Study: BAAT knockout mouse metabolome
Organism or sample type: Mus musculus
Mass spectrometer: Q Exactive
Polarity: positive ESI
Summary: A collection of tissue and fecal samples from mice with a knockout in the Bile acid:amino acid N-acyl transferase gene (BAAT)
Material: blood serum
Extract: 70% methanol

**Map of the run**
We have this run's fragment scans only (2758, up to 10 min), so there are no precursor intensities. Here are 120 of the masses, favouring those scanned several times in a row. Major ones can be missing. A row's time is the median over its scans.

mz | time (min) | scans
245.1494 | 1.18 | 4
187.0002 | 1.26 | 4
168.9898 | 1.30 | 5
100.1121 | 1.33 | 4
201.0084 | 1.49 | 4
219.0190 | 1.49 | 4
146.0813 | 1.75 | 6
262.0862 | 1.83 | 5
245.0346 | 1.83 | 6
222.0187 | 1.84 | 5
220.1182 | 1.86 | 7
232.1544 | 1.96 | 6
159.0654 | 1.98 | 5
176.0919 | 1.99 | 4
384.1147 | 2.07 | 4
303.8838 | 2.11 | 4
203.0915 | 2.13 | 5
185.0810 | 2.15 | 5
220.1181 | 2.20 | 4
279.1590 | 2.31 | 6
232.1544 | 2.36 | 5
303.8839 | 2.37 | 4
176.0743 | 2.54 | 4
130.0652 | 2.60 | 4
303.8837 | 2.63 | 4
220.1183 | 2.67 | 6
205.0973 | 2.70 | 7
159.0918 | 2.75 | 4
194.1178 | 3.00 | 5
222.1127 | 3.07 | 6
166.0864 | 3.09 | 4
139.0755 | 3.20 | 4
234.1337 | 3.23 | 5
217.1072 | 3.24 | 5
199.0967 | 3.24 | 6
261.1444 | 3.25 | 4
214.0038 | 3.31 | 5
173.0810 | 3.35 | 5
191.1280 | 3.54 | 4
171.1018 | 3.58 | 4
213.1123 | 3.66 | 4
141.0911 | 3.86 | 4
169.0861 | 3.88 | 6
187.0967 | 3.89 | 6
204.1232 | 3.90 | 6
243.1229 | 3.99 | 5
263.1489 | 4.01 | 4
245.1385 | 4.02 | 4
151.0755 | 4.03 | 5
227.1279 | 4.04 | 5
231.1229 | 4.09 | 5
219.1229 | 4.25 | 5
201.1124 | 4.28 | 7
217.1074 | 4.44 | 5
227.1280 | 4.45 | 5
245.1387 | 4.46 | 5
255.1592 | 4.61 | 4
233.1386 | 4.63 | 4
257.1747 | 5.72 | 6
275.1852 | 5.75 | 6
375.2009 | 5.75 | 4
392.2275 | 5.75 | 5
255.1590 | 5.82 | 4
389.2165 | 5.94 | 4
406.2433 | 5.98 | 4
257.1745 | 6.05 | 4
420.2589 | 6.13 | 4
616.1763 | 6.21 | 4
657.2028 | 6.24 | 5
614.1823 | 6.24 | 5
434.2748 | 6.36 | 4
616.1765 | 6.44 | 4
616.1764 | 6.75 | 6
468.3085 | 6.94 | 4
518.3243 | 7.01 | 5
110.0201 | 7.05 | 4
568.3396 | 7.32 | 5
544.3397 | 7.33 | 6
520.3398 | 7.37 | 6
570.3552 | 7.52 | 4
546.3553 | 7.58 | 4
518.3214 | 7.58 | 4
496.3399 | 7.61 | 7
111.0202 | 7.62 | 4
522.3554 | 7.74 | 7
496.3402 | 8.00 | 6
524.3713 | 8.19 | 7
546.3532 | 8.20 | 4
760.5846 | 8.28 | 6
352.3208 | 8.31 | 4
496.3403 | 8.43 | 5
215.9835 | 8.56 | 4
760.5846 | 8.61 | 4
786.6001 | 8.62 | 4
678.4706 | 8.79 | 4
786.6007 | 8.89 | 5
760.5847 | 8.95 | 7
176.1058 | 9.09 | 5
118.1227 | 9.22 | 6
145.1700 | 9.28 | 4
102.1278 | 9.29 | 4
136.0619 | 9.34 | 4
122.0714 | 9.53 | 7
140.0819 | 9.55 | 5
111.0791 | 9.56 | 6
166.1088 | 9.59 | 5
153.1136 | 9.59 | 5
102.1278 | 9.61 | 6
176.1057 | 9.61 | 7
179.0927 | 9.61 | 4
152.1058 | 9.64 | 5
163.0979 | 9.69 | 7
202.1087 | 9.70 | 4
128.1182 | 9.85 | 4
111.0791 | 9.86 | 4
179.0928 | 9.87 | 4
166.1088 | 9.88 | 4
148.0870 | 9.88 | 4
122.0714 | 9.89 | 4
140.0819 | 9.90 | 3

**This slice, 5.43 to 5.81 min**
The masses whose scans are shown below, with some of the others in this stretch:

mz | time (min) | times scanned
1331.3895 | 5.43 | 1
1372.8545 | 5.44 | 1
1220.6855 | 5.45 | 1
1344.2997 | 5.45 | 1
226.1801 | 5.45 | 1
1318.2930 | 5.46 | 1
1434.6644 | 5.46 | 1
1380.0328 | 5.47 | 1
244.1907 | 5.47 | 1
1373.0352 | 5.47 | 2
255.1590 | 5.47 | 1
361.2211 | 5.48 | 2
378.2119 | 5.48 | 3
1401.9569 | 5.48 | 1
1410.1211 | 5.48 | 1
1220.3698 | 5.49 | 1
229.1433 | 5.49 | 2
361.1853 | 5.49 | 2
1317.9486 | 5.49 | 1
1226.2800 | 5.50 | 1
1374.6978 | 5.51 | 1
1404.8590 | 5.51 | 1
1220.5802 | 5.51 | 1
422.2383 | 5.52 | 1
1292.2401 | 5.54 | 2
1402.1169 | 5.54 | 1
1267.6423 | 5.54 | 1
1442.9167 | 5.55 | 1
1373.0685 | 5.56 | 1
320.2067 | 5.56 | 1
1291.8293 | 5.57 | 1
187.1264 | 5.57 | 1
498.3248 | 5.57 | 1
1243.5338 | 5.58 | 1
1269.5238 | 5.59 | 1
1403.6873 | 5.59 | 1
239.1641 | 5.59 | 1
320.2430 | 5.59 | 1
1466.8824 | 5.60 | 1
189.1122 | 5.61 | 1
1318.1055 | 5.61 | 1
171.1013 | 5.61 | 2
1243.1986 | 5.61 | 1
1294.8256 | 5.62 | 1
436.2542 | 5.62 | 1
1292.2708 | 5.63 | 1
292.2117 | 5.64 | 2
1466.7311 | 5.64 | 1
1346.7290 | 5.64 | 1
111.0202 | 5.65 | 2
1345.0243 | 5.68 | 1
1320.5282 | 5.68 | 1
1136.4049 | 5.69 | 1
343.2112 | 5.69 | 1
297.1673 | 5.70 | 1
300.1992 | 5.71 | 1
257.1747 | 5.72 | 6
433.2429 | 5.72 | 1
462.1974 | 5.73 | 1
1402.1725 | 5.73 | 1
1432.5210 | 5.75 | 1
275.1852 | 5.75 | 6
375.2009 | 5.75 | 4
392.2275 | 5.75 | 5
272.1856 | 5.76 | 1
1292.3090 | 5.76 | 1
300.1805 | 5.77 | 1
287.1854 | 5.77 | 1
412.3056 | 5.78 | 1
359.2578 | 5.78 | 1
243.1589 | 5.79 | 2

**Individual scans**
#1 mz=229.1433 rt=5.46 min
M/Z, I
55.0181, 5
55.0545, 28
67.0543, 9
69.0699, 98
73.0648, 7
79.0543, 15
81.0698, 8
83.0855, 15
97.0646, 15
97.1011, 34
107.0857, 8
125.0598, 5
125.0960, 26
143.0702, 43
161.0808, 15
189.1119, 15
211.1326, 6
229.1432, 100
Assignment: The ion is C12H21O4+.
Peaks: 55.0181: C3H3O+ (C9H18O3 lost); 55.0545: C4H7+ (C8H14O4 lost); 67.0543: C5H7+ (C7H14O4 lost); 69.0699: C5H9+ (C7H12O4 lost); 73.0648: C4H9O+ (C8H12O3 lost); 79.0543: C6H7+ (C6H14O4 lost); 81.0698: C6H9+ (C6H12O4 lost); 83.0855: C6H11+ (C6H10O4 lost); 97.0646: C6H9O+ (C6H12O3 lost); 97.1011: C7H13+ (C5H8O4 lost); 107.0857: C8H11+ (C4H10O4 lost); 125.0598: C7H9O2+ (C5H12O2 lost); 125.0960: C8H13O+ (C4H8O3 lost); 143.0702: C7H11O3+ (C5H10O lost); 161.0808: C7H13O4+ (C5H8 lost); 189.1119: C9H17O4+ (C3H4 lost); 211.1326: C12H19O3+ (H2O lost); 229.1432: C12H21O4+ precursor

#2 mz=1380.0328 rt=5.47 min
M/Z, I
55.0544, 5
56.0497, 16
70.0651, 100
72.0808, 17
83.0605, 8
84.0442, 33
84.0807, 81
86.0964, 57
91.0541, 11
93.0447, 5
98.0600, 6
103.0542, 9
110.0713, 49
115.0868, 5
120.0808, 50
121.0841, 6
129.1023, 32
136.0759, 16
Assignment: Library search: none. No confident formula. By mass alone: 136.0759 C8H10NO+, 129.1023 C6H13N2O+, 120.0808 C8H10N+, 110.0713 C5H8N3+, 103.0542 C8H7+, 98.0600 C5H8NO+, 91.0541 C7H7+, 86.0964 C5H12N+, 84.0807 C5H10N+, 84.0442 C4H6NO+, 83.0605 C4H7N2+, 72.0808 C4H10N+, 70.0651 C4H8N+, 56.0497 C3H6N+, 55.0544 C4H7+. Possible markers: 136.0759 (tyrosine immonium), 120.0808 (phenylalanine immonium), 110.0713 (histidine immonium).

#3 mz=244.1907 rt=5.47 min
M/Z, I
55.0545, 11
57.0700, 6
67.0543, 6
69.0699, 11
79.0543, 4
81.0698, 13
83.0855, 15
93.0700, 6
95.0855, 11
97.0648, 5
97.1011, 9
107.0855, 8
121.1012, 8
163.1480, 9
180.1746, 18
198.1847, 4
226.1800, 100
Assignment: Likely formula C13H25NO3 ([M+H]+, ion C13H26NO3+).
Peaks: 55.0545: C4H7+ (C9H19NO3 lost); 57.0700: C4H9+ (C9H17NO3 lost); 67.0543: C5H7+ (C8H19NO3 lost); 69.0699: C5H9+ (C8H17NO3 lost); 79.0543: C6H7+; 81.0698: C6H9+ (C7H17NO3 lost); 83.0855: C6H11+ (C7H15NO3 lost); 93.0700: C7H9+; 95.0855: C7H11+ (C6H15NO3 lost); 97.0648: C6H9O+ (C7H17NO2 lost); 97.1011: C7H13+ (C6H13NO3 lost); 107.0855: C8H11+; 121.1012: C9H13+; 163.1480: C12H19+; 180.1746: C12H22N+ (CH2O2 + H2O lost); 198.1847: C12H24NO+ (CH2O2 lost); 226.1800: C13H24NO2+ (H2O lost)
Possible structures for C13H25NO3 [M+H]+ (probability): 13-amino-13-oxotridecanoic acid, NC(=O)CCCCCCCCCCCC(=O)O (in silico): 0.21; not listed: 0.79

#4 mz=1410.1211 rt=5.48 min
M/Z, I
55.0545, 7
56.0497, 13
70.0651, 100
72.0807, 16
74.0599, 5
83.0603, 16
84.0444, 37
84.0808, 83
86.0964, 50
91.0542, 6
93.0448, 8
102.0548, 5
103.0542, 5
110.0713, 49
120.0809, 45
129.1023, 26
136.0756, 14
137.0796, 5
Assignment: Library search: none. No confident formula. By mass alone: 136.0756 C8H10NO+, 129.1023 C6H13N2O+, 120.0809 C8H10N+, 110.0713 C5H8N3+, 102.0548 C4H8NO2+, 93.0448 C5H5N2+, 91.0542 C7H7+, 86.0964 C5H12N+, 84.0808 C5H10N+, 84.0444 C4H6NO+, 83.0603 C4H7N2+, 72.0807 C4H10N+, 70.0651 C4H8N+, 56.0497 C3H6N+, 55.0545 C4H7+. Possible markers: 120.0809 (phenylalanine immonium), 110.0713 (histidine immonium), 86.0964 (leucine or isoleucine immonium).

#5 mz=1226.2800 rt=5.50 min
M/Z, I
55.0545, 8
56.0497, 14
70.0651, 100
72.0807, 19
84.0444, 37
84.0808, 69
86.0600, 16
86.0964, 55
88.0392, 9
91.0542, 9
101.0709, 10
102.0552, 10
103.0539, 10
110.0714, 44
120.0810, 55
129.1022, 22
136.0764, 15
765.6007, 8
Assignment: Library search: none. No confident formula. By mass alone: 129.1022 C6H13N2O+, 120.0810 C8H10N+, 110.0714 C5H8N3+, 103.0539 C8H7+, 102.0552 C4H8NO2+, 101.0709 C4H9N2O+, 91.0542 C7H7+, 88.0392 C3H6NO2+, 86.0964 C5H12N+, 86.0600 C4H8NO+, 84.0808 C5H10N+, 84.0444 C4H6NO+, 72.0807 C4H10N+, 70.0651 C4H8N+, 56.0497 C3H6N+, 55.0545 C4H7+. Possible markers: 120.0810 (phenylalanine immonium), 110.0714 (histidine immonium), 86.0964 (leucine or isoleucine immonium).

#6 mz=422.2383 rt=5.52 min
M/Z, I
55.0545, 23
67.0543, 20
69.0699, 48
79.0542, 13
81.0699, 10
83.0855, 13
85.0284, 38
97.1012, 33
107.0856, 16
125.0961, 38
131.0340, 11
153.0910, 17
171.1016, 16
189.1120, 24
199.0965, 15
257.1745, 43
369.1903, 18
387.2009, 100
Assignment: Likely formula C19H32O9 ([M+NH4]+, ion C19H36NO9+).
Peaks: 55.0545: C4H7+; 67.0543: C5H7+; 69.0699: C5H9+; 79.0542: C6H7+; 81.0699: C6H9+; 83.0855: C6H11+; 85.0284: C4H5O2+; 97.1012: C7H13+; 107.0856: C8H11+; 125.0961: C8H13O+; 131.0340: C5H7O4+; 153.0910: C9H13O2+; 171.1016: C9H15O3+; 189.1120: C9H17O4+; 199.0965: C10H15O4+; 257.1745: C14H25O4+ (C5H11NO5 lost); 369.1903: C19H29O7+ (2 H2O + NH3 lost); 387.2009: C19H31O8+ (H2O + NH3 lost)

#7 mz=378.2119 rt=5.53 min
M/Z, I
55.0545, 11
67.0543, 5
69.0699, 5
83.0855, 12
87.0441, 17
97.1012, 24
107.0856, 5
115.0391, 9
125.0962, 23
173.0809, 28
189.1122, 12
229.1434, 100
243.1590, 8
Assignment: Likely formula C17H28O8 ([M+NH4]+, ion C17H32NO8+).
Peaks: 55.0545: C4H7+; 67.0543: C5H7+; 69.0699: C5H9+; 83.0855: C6H11+; 87.0441: C4H7O2+; 97.1012: C7H13+; 107.0856: C8H11+; 115.0391: C5H7O3+; 125.0962: C8H13O+; 173.0809: C8H13O4+; 189.1122: C9H17O4+ (C8H15NO4 lost); 229.1434: C12H21O4+ (C5H11NO4 lost); 243.1590: C13H23O4+ (C4H9NO4 lost)
Possible structures for C17H28O8 [M+NH4]+ (probability): O=C(O)CCCCCCCC(=O)OCCCOC(=O)CCCC(=O)O (in silico): 0.11; not listed: 0.89

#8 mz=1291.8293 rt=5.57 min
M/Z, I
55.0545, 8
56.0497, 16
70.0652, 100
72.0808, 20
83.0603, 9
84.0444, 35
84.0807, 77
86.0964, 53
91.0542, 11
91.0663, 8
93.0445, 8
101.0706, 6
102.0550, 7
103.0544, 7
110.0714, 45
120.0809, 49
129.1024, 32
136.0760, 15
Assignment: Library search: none. No confident formula. By mass alone: 136.0760 C8H10NO+, 129.1024 C6H13N2O+, 120.0809 C8H10N+, 110.0714 C5H8N3+, 103.0544 C8H7+, 102.0550 C4H8NO2+, 101.0706 C4H9N2O+, 93.0445 C5H5N2+, 91.0542 C7H7+, 86.0964 C5H12N+, 84.0807 C5H10N+, 84.0444 C4H6NO+, 83.0603 C4H7N2+, 72.0808 C4H10N+, 70.0652 C4H8N+, 56.0497 C3H6N+, 55.0545 C4H7+. Possible markers: 136.0760 (tyrosine immonium), 120.0809 (phenylalanine immonium), 110.0714 (histidine immonium).

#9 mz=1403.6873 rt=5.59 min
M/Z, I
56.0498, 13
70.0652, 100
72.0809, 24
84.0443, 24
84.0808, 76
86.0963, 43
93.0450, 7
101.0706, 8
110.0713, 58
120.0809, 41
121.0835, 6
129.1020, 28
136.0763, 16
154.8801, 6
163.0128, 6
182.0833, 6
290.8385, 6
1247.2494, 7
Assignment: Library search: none. No confident formula. By mass alone: 129.1020 C6H13N2O+, 120.0809 C8H10N+, 110.0713 C5H8N3+, 101.0706 C4H9N2O+, 93.0450 C5H5N2+, 86.0963 C5H12N+, 84.0808 C5H10N+, 84.0443 C4H6NO+, 72.0809 C4H10N+, 70.0652 C4H8N+, 56.0498 C3H6N+. Possible markers: 120.0809 (phenylalanine immonium), 110.0713 (histidine immonium), 86.0963 (leucine or isoleucine immonium).

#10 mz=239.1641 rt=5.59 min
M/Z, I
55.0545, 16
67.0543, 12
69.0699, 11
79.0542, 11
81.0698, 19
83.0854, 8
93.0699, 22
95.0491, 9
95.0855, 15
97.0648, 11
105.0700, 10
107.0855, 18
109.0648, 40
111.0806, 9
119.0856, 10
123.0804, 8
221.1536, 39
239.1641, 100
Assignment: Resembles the [M+H-2H2O]+ spectrum of FA 18:2;O3 (m/z 293.2111); the precursor differs by -C4H6. That gives C14H23O3+. The formula is firmer than the structure.
Peaks: 55.0545: C4H7+ (C10H16O3 lost); 67.0543: C5H7+ (C9H16O3 lost); 69.0699: C5H9+ (C9H14O3 lost); 79.0542: C6H7+ (C8H16O3 lost); 81.0698: C6H9+ (C8H14O3 lost); 83.0854: C6H11+ (C8H12O3 lost); 93.0699: C7H9+ (C7H14O3 lost); 95.0491: C6H7O+ (C8H16O2 lost); 95.0855: C7H11+ (C7H12O3 lost); 97.0648: C6H9O+ (C8H14O2 lost); 105.0700: C8H9+ (C6H14O3 lost); 107.0855: C8H11+ (C6H12O3 lost); 109.0648: C7H9O+ (C7H14O2 lost); 119.0856: C9H11+ (C5H12O3 lost); 123.0804: C8H11O+ (C6H12O2 lost); 221.1536: C14H21O2+ (H2O lost); 239.1641: C14H23O3+ precursor

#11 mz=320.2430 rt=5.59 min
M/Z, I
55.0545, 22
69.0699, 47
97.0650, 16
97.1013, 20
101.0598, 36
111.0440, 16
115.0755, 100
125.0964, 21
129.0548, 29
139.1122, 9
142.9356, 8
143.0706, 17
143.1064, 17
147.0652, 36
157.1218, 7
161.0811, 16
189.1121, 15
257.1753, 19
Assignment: Likely formula C16H30O5 ([M+NH4]+, ion C16H34NO5+).
Peaks: 55.0545: C4H7+; 69.0699: C5H9+; 97.0650: C6H9O+; 97.1013: C7H13+; 101.0598: C5H9O2+; 111.0440: C6H7O2+; 115.0755: C6H11O2+; 125.0964: C8H13O+; 129.0548: C6H9O3+; 139.1122: C9H15O+; 143.0706: C7H11O3+; 143.1064: C8H15O2+ (C8H19NO3 lost); 147.0652: C6H11O4+ (C10H23NO lost); 157.1218: C9H17O2+ (C7H17NO3 lost); 161.0811: C7H13O4+ (C9H21NO lost); 189.1121: C9H17O4+ (C7H17NO lost); 257.1753: C14H25O4+
Possible structures for C16H30O5 [M+NH4]+ (probability): O=C(O)CCCCCC(=O)OCCCCCCCCCO (in silico): 0.07; O=C(O)CCCCCCCCCOC(=O)CCCCCO (in silico): 0.05; Gemcabene, CC(C)(CCCCOCCCCC(C)(C)C(=O)O)C(=O)O: 0.03; not listed: 0.85

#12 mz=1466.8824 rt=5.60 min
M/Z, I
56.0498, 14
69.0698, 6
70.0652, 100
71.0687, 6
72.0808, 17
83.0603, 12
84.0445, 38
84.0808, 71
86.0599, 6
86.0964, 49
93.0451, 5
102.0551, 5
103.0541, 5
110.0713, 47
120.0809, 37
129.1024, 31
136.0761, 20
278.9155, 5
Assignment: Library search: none. No confident formula. By mass alone: 136.0761 C8H10NO+, 129.1024 C6H13N2O+, 120.0809 C8H10N+, 110.0713 C5H8N3+, 102.0551 C4H8NO2+, 86.0964 C5H12N+, 86.0599 C4H8NO+, 84.0808 C5H10N+, 84.0445 C4H6NO+, 83.0603 C4H7N2+, 72.0808 C4H10N+, 70.0652 C4H8N+, 69.0698 C5H9+, 56.0498 C3H6N+. Possible markers: 136.0761 (tyrosine immonium), 120.0809 (phenylalanine immonium), 110.0713 (histidine immonium).

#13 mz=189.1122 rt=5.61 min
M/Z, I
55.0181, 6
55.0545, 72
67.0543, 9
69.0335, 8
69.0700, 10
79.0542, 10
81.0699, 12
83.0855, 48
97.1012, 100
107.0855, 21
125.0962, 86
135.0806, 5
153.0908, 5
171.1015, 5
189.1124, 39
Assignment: The ion is C9H17O4+. Class: Fatty Acyls. Possibly formed in the source.
Peaks: 55.0181: C3H3O+ (C6H14O3 lost); 55.0545: C4H7+ (C5H10O4 lost); 67.0543: C5H7+ (C4H10O4 lost); 69.0335: C4H5O+ (C5H12O3 lost); 69.0700: C5H9+ (C4H8O4 lost); 79.0542: C6H7+; 81.0699: C6H9+ (C3H8O4 lost); 83.0855: C6H11+ (C3H6O4 lost); 97.1012: C7H13+ (C2H4O4 lost); 107.0855: C8H11+; 125.0962: C8H13O+ (CH2O2 + H2O lost); 135.0806: C9H11O+ (3 H2O lost); 153.0908: C9H13O2+ (2 H2O lost); 171.1015: C9H15O3+ (H2O lost); 189.1124: C9H17O4+ precursor

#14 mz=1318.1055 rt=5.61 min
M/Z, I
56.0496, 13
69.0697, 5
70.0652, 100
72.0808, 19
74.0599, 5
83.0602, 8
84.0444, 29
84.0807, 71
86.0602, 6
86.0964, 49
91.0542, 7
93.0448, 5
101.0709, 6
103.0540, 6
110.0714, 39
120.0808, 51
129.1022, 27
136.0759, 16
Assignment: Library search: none. No confident formula. By mass alone: 136.0759 C8H10NO+, 129.1022 C6H13N2O+, 120.0808 C8H10N+, 110.0714 C5H8N3+, 103.0540 C8H7+, 101.0709 C4H9N2O+, 93.0448 C5H5N2+, 91.0542 C7H7+, 86.0964 C5H12N+, 86.0602 C4H8NO+, 84.0807 C5H10N+, 84.0444 C4H6NO+, 83.0602 C4H7N2+, 74.0599 C3H8NO+, 72.0808 C4H10N+, 70.0652 C4H8N+, 69.0697 C5H9+, 56.0496 C3H6N+. Possible markers: 136.0759 (tyrosine immonium), 120.0808 (phenylalanine immonium), 110.0714 (histidine immonium).

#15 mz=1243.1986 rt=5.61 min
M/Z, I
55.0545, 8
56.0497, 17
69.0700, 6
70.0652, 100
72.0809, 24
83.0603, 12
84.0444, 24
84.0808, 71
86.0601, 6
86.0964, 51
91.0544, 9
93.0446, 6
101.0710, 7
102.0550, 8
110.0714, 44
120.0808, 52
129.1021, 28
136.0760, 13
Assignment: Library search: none. No confident formula. By mass alone: 136.0760 C8H10NO+, 129.1021 C6H13N2O+, 120.0808 C8H10N+, 110.0714 C5H8N3+, 102.0550 C4H8NO2+, 101.0710 C4H9N2O+, 93.0446 C5H5N2+, 91.0544 C7H7+, 86.0964 C5H12N+, 86.0601 C4H8NO+, 84.0808 C5H10N+, 84.0444 C4H6NO+, 83.0603 C4H7N2+, 72.0809 C4H10N+, 70.0652 C4H8N+, 69.0700 C5H9+, 56.0497 C3H6N+, 55.0545 C4H7+. Possible markers: 120.0808 (phenylalanine immonium), 110.0714 (histidine immonium), 86.0964 (leucine or isoleucine immonium).

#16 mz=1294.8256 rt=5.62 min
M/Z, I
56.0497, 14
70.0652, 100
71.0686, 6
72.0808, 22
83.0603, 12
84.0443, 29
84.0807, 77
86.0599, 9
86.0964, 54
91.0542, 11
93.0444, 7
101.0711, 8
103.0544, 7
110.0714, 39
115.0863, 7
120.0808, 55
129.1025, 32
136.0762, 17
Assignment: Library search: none. No confident formula. By mass alone: 136.0762 C8H10NO+, 129.1025 C6H13N2O+, 120.0808 C8H10N+, 115.0863 C5H11N2O+, 110.0714 C5H8N3+, 103.0544 C8H7+, 101.0711 C4H9N2O+, 93.0444 C5H5N2+, 91.0542 C7H7+, 86.0964 C5H12N+, 86.0599 C4H8NO+, 84.0807 C5H10N+, 84.0443 C4H6NO+, 83.0603 C4H7N2+, 72.0808 C4H10N+, 70.0652 C4H8N+, 56.0497 C3H6N+. Possible markers: 136.0762 (tyrosine immonium), 120.0808 (phenylalanine immonium), 110.0714 (histidine immonium).

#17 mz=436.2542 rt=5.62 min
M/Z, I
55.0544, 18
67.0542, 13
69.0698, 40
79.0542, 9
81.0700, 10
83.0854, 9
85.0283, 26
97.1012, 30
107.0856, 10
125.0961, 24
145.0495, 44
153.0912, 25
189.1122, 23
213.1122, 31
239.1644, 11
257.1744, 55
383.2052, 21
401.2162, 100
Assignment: Likely formula C20H34O9 ([M+NH4]+, ion C20H38NO9+).
Peaks: 55.0544: C4H7+; 67.0542: C5H7+; 69.0698: C5H9+; 79.0542: C6H7+; 81.0700: C6H9+; 83.0854: C6H11+; 85.0283: C4H5O2+; 97.1012: C7H13+; 107.0856: C8H11+; 125.0961: C8H13O+; 145.0495: C6H9O4+; 153.0912: C9H13O2+; 189.1122: C9H17O4+; 213.1122: C11H17O4+; 239.1644: C14H23O3+ (C6H15NO6 lost); 257.1744: C14H25O4+ (C6H13NO5 lost); 383.2052: C20H31O7+ (2 H2O + NH3 lost); 401.2162: C20H33O8+ (H2O + NH3 lost)

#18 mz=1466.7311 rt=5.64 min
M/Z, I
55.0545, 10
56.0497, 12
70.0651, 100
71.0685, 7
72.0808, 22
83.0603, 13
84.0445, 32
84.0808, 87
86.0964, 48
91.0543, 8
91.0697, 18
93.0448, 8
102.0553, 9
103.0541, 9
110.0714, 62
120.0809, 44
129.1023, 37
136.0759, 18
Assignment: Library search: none. No confident formula. By mass alone: 136.0759 C8H10NO+, 129.1023 C6H13N2O+, 120.0809 C8H10N+, 110.0714 C5H8N3+, 103.0541 C8H7+, 102.0553 C4H8NO2+, 93.0448 C5H5N2+, 91.0543 C7H7+, 86.0964 C5H12N+, 84.0808 C5H10N+, 84.0445 C4H6NO+, 83.0603 C4H7N2+, 72.0808 C4H10N+, 70.0651 C4H8N+, 56.0497 C3H6N+, 55.0545 C4H7+. Possible markers: 136.0759 (tyrosine immonium), 120.0809 (phenylalanine immonium), 110.0714 (histidine immonium).

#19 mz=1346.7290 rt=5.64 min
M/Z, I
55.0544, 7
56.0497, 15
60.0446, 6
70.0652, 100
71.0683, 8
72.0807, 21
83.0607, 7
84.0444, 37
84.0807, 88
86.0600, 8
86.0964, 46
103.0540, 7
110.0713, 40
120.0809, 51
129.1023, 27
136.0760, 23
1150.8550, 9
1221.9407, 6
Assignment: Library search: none. No confident formula. By mass alone: 136.0760 C8H10NO+, 129.1023 C6H13N2O+, 120.0809 C8H10N+, 110.0713 C5H8N3+, 103.0540 C8H7+, 86.0964 C5H12N+, 86.0600 C4H8NO+, 84.0807 C5H10N+, 84.0444 C4H6NO+, 83.0607 C4H7N2+, 72.0807 C4H10N+, 70.0652 C4H8N+, 60.0446 C2H6NO+, 56.0497 C3H6N+, 55.0544 C4H7+. Possible markers: 136.0760 (tyrosine immonium), 120.0809 (phenylalanine immonium), 110.0713 (histidine immonium).

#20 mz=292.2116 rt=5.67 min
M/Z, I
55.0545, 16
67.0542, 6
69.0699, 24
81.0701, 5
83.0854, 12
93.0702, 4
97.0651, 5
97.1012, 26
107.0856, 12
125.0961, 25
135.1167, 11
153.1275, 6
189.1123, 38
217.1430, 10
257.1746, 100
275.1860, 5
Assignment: Tentatively neopentyl glycol azelate, CC(C)(CO)COC(=O)CCCCCCCC(=O)O (C14H26O5, [M+NH4]+).
Peaks: 55.0545: C4H7+; 67.0542: C5H7+; 69.0699: C5H9+; 81.0701: C6H9+; 83.0854: C6H11+; 93.0702: C7H9+; 97.0651: C6H9O+; 97.1012: C7H13+ (C7H17NO5 lost); 107.0856: C8H11+; 125.0961: C8H13O+; 135.1167: C10H15+; 153.1275: C10H17O+; 189.1123: C9H17O4+ (C5H13NO lost); 217.1430: C11H21O4+ (C3H9NO lost); 257.1746: C14H25O4+ (H2O + NH3 lost); 275.1860: C14H27O5+ (NH3 lost)
Possible structures for C14H26O5 [M+NH4]+ (probability): neopentyl glycol azelate, CC(C)(CO)COC(=O)CCCCCCCC(=O)O: 0.52; 9-(5-hydroxypentoxy)-9-oxononanoic acid, O=C(O)CCCCCCCC(=O)OCCCCCO: 0.04; not listed: 0.44

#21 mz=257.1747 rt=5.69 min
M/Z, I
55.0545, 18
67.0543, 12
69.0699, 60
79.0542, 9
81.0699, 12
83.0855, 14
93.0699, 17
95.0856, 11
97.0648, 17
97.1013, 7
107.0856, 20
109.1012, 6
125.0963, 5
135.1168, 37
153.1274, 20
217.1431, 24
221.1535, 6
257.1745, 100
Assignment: Appears at about the same time as scan 20, and together they fit one molecule, C14H26O5, as [M+NH4]+ there and [M+H-H2O]+ here. The ion is then C14H25O4+.
Peaks: 55.0545: C4H7+; 67.0543: C5H7+ (C9H18O4 lost); 69.0699: C5H9+ (C9H16O4 lost); 79.0542: C6H7+ (C8H18O4 lost); 81.0699: C6H9+ (C8H16O4 lost); 83.0855: C6H11+ (C8H14O4 lost); 93.0699: C7H9+ (C7H16O4 lost); 95.0856: C7H11+ (C7H14O4 lost); 97.0648: C6H9O+ (C8H16O3 lost); 97.1013: C7H13+ (C7H12O4 lost); 107.0856: C8H11+ (C6H14O4 lost); 109.1012: C8H13+ (C6H12O4 lost); 125.0963: C8H13O+ (C6H12O3 lost); 135.1168: C10H15+ (C4H10O4 lost); 221.1535: C14H21O2+ (2 H2O lost); 257.1745: C14H25O4+ precursor

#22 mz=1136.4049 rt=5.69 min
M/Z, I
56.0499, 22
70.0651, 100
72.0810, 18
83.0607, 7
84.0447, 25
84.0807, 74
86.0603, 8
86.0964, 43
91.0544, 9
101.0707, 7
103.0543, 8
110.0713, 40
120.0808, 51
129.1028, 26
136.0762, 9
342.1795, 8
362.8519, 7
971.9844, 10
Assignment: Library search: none. No confident formula. By mass alone: 136.0762 C8H10NO+, 120.0808 C8H10N+, 110.0713 C5H8N3+, 103.0543 C8H7+, 101.0707 C4H9N2O+, 91.0544 C7H7+, 86.0964 C5H12N+, 86.0603 C4H8NO+, 84.0807 C5H10N+, 84.0447 C4H6NO+, 83.0607 C4H7N2+, 72.0810 C4H10N+, 70.0651 C4H8N+, 56.0499 C3H6N+. Possible markers: 120.0808 (phenylalanine immonium), 110.0713 (histidine immonium), 86.0964 (leucine or isoleucine immonium).

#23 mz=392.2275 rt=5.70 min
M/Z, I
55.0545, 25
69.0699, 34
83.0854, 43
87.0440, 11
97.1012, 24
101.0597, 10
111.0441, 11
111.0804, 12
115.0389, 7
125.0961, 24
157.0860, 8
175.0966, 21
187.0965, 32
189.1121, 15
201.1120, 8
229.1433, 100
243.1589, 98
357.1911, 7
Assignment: Likely formula C18H30O8 ([M+NH4]+, ion C18H34NO8+).
Peaks: 55.0545: C4H7+; 69.0699: C5H9+; 83.0854: C6H11+; 87.0440: C4H7O2+; 97.1012: C7H13+; 101.0597: C5H9O2+; 111.0441: C6H7O2+; 111.0804: C7H11O+; 115.0389: C5H7O3+; 125.0961: C8H13O+; 157.0860: C8H13O3+; 175.0966: C8H15O4+; 187.0965: C9H15O4+; 189.1121: C9H17O4+; 201.1120: C10H17O4+ (C8H17NO4 lost); 229.1433: C12H21O4+ (C6H13NO4 lost); 243.1589: C13H23O4+ (C5H11NO4 lost); 357.1911: C18H29O7+ (H2O + NH3 lost)
Possible structures for C18H30O8 [M+NH4]+ (probability): 6-[6-(5-carboxypentanoyloxy)hexoxy]-6-oxohexanoic acid, O=C(O)CCCCC(=O)OCCCCCCOC(=O)CCCCC(=O)O: 0.16; O=C(O)CCCCCCCC(=O)OCCCOC(=O)CCCCC(=O)O (in silico): 0.11; not listed: 0.73

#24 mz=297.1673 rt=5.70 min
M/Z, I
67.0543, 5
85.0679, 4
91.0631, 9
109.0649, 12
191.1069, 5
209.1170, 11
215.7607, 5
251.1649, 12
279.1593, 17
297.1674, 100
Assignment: Comes out with scan 20, and together they fit one molecule, C14H26O5, as [M+NH4]+ there and [M+Na]+ here. So this ion is probably C14H26NaO5+.

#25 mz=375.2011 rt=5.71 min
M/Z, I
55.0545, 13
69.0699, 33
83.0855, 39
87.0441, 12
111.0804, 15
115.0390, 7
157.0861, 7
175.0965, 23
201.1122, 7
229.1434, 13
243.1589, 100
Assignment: Ion formula probably C18H31O8+.
Peaks: 55.0545: C4H7+; 69.0699: C5H9+; 83.0855: C6H11+; 87.0441: C4H7O2+; 111.0804: C7H11O+; 115.0390: C5H7O3+; 157.0861: C8H13O3+; 175.0965: C8H15O4+; 201.1122: C10H17O4+ (C8H14O4 lost); 229.1434: C12H21O4+ (C6H10O4 lost); 243.1589: C13H23O4+ (C5H8O4 lost)

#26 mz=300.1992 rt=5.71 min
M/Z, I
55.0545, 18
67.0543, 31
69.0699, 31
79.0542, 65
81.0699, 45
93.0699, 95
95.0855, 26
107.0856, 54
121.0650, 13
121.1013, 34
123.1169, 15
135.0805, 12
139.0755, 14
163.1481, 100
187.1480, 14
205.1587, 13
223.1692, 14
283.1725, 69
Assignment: The ion is C16H30NO2S+.
Peaks: 55.0545: C4H7+; 67.0543: C5H7+; 69.0699: C5H9+; 79.0542: C6H7+; 81.0699: C6H9+; 93.0699: C7H9+; 95.0855: C7H11+; 107.0856: C8H11+ (C8H19NO2S lost); 121.0650: C8H9O+; 121.1013: C9H13+ (C7H17NO2S lost); 123.1169: C9H15+ (C7H15NO2S lost); 135.0805: C9H11O+; 139.0755: C8H11O2+ (C8H19NS lost); 163.1481: C12H19+ (C4H11NO2S lost); 187.1480: C14H19+; 205.1587: C14H21O+; 223.1692: C14H23O2+ (C2H7NS lost); 283.1725: C16H27O2S+ (NH3 lost)

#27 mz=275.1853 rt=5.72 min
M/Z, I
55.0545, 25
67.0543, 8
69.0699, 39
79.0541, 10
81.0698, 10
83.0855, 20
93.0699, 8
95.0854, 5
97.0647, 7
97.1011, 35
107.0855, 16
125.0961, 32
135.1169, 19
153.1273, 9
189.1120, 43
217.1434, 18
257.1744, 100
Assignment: Likely formula C14H26O5 ([M+H]+, ion C14H27O5+).
Peaks: 55.0545: C4H7+; 67.0543: C5H7+; 69.0699: C5H9+; 79.0541: C6H7+; 81.0698: C6H9+ (C8H18O5 lost); 83.0855: C6H11+ (C8H16O5 lost); 93.0699: C7H9+; 95.0854: C7H11+ (C7H16O5 lost); 97.0647: C6H9O+ (C8H18O4 lost); 97.1011: C7H13+ (C7H14O5 lost); 107.0855: C8H11+; 125.0961: C8H13O+ (C6H14O4 lost); 135.1169: C10H15+; 153.1273: C10H17O+ (C4H10O4 lost); 189.1120: C9H17O4+ (C5H10O lost); 217.1434: C11H21O4+ (C3H6O lost); 257.1744: C14H25O4+ (H2O lost)

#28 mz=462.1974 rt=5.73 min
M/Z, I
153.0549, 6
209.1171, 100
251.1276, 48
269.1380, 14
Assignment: Likely formula C20H28O11 ([M+NH4]+, ion C20H32NO11+).
Peaks: 153.0549: C8H9O3+; 209.1171: C12H17O3+; 251.1276: C14H19O4+; 269.1380: C14H21O5+ (C6H11NO6 lost)

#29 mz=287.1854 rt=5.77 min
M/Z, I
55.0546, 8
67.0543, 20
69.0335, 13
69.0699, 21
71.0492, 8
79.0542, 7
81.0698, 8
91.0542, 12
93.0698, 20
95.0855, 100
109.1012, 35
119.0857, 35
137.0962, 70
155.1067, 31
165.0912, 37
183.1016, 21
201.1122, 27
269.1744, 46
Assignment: Likely formula C15H26O5 ([M+H]+, ion C15H27O5+).
Peaks: 55.0546: C4H7+; 67.0543: C5H7+; 69.0335: C4H5O+; 69.0699: C5H9+; 71.0492: C4H7O+; 79.0542: C6H7+; 81.0698: C6H9+; 91.0542: C7H7+; 93.0698: C7H9+ (C8H18O5 lost); 95.0855: C7H11+ (C8H16O5 lost); 109.1012: C8H13+ (C7H14O5 lost); 119.0857: C9H11+; 137.0962: C9H13O+ (C6H14O4 lost); 155.1067: C9H15O2+ (C6H12O3 lost); 183.1016: C10H15O3+ (C5H12O2 lost); 201.1122: C10H17O4+ (C5H10O lost); 269.1744: C15H25O4+ (H2O lost)

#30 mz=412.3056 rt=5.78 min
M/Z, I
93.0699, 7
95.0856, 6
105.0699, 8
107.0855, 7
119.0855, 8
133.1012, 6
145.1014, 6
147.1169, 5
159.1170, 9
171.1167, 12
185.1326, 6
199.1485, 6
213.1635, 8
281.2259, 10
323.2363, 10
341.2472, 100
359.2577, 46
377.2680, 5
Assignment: Tentatively Norcholic acid, CC(CC(=O)O)C1CCC2C3C(O)CC4CC(O)CCC4(C)C3CC(O)C12C (C23H38O5, [M+NH4]+). Class: Steroids and steroid derivatives.
Peaks: 93.0699: C7H9+; 95.0856: C7H11+; 105.0699: C8H9+; 107.0855: C8H11+; 119.0855: C9H11+; 133.1012: C10H13+; 145.1014: C11H13+; 147.1169: C11H15+; 159.1170: C12H15+; 171.1167: C13H15+; 185.1326: C14H17+; 199.1485: C15H19+; 213.1635: C16H21+; 281.2259: C21H29+; 323.2363: C23H31O+; 341.2472: C23H33O2+; 359.2577: C23H35O3+ (2 H2O + NH3 lost); 377.2680: C23H37O4+ (H2O + NH3 lost)
Possible structures for C23H38O5 [M+NH4]+ (probability): Norcholic acid, CC(CC(=O)O)C1CCC2C3C(O)CC4CC(O)CCC4(C)C3CC(O)C12C: 0.53; CC(CCC(=O)O)C1CCC2C1C(O)CC1C2C(O)CC2CC(O)CCC21C: 0.08; CC(CCC(=O)O)C1CCC2C3C(O)CC4CC(O)CCC4C3CC(O)C12C: 0.05; Noravicholic acid, CC(CC(=O)O)C1C(O)CC2C3C(O)CC4CC(O)CCC4(C)C3CCC21C: 0.04; CC(CCC(=O)O)C1C(O)CC2C1CCC1C2C(O)CC2CC(O)CCC21C: 0.04; not listed: 0.26

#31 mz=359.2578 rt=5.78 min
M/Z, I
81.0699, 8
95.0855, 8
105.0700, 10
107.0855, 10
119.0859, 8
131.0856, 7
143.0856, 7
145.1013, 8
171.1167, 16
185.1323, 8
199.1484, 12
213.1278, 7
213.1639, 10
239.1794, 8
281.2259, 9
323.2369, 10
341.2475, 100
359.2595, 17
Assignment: Appears at about the same time as scan 30, and the two masses fit one molecule, C23H38O5, as [M+NH4]+ there and [M+H-2H2O]+ here. The ion is then C23H35O3+.
Peaks: 81.0699: C6H9+; 95.0855: C7H11+; 105.0700: C8H9+; 107.0855: C8H11+; 119.0859: C9H11+; 131.0856: C10H11+; 143.0856: C11H11+; 145.1013: C11H13+; 171.1167: C13H15+ (C10H20O3 lost); 185.1323: C14H17+ (C9H18O3 lost); 199.1484: C15H19+ (C8H16O3 lost); 213.1278: C15H17O+ (C8H18O2 lost); 213.1639: C16H21+ (C7H14O3 lost); 239.1794: C18H23+ (C5H12O3 lost); 281.2259: C21H29+ (C2H6O3 lost); 323.2369: C23H31O+ (2 H2O lost); 341.2475: C23H33O2+ (H2O lost); 359.2595: C23H35O3+ precursor

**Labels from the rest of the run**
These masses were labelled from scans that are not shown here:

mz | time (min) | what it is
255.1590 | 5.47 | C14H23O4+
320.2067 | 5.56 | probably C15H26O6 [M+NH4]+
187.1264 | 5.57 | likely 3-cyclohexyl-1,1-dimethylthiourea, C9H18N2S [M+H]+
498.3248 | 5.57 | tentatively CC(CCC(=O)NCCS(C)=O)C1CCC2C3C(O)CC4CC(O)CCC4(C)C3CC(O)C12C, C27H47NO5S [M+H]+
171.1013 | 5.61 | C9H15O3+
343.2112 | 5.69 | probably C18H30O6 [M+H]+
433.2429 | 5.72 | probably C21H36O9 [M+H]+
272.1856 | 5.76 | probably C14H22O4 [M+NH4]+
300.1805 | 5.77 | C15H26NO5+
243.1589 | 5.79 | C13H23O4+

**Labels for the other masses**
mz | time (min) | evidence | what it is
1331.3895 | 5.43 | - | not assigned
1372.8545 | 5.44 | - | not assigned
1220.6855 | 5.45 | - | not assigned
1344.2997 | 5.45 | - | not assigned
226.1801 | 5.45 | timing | probably [M+H-H2O]+ of the molecule that gives 244.1907 (C13H25NO3)
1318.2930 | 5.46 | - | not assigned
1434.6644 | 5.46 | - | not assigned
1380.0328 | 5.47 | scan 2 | not assigned
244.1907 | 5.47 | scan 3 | probably C13H25NO3 [M+H]+
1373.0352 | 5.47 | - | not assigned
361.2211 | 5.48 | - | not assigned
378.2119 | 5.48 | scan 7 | probably C17H28O8 [M+NH4]+
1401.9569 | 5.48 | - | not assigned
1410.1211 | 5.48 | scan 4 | not assigned
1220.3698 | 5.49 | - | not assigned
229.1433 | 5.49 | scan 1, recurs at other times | C12H21O4+ (perhaps background, or a peak's tail)
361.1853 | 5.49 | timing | probably [M+H]+ of the molecule that gives 378.2119 (C17H28O8)
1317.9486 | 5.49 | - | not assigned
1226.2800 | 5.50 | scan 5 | not assigned
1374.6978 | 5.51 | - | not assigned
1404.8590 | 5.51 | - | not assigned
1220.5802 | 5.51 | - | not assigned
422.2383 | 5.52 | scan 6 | probably C19H32O9 [M+NH4]+
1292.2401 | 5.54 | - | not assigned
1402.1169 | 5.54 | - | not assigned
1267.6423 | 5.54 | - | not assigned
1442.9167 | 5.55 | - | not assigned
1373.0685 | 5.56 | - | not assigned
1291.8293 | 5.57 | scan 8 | not assigned
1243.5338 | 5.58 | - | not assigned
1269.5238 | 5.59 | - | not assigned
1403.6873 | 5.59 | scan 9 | not assigned
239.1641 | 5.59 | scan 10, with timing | probably [M+H-2H2O]+ of the molecule that gives 292.2117 (tentatively neopentyl glycol azelate), usually a lab contaminant
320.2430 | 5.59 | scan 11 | probably C16H30O5 [M+NH4]+
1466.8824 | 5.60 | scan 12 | not assigned
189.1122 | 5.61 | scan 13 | C9H17O4+
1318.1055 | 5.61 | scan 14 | not assigned
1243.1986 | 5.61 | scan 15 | not assigned
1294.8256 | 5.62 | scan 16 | not assigned
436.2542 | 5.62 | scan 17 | probably C20H34O9 [M+NH4]+
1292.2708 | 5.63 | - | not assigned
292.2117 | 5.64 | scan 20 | tentatively neopentyl glycol azelate, C14H26O5 [M+NH4]+, usually a lab contaminant
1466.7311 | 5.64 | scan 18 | not assigned
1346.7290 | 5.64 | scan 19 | not assigned
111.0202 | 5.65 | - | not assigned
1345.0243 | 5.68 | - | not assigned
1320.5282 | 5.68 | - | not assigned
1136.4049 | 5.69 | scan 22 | not assigned
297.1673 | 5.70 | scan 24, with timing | probably [M+Na]+ of the molecule that gives 292.2117 (tentatively neopentyl glycol azelate), usually a lab contaminant
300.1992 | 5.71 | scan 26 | C16H30NO2S+
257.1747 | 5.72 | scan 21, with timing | probably [M+H-H2O]+ of the molecule that gives 292.2117 (tentatively neopentyl glycol azelate), usually a lab contaminant
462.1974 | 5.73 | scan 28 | probably C20H28O11 [M+NH4]+
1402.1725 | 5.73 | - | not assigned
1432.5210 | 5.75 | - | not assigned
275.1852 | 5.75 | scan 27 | probably C14H26O5 [M+H]+
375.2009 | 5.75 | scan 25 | tentatively C18H31O8+
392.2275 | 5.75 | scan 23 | probably C18H30O8 [M+NH4]+
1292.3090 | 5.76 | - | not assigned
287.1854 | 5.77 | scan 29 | probably C15H26O5 [M+H]+
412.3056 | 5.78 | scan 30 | tentatively Norcholic acid, C23H38O5 [M+NH4]+
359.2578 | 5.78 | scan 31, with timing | probably [M+H-2H2O]+ of the molecule that gives 412.3056 (tentatively Norcholic acid)

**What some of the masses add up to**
- At 5.47 min, 2 masses probably come from one molecule, C13H25NO3: 244.1907 [M+H]+ and 226.1801 [M+H-H2O]+.
- At 5.48 min, 2 masses probably come from one molecule, C17H28O8: 378.2119 [M+NH4]+ and 361.1853 [M+H]+.
- At 5.64 min, 4 masses probably come from one molecule, tentatively neopentyl glycol azelate (C14H26O5), usually a lab contaminant: 292.2117 [M+NH4]+, 297.1673 [M+Na]+, 257.1747 [M+H-H2O]+ and 239.1641 [M+H-2H2O]+.
- At 5.78 min, 2 masses probably come from one molecule, tentatively Norcholic acid (C23H38O5): 412.3056 [M+NH4]+ and 359.2578 [M+H-2H2O]+.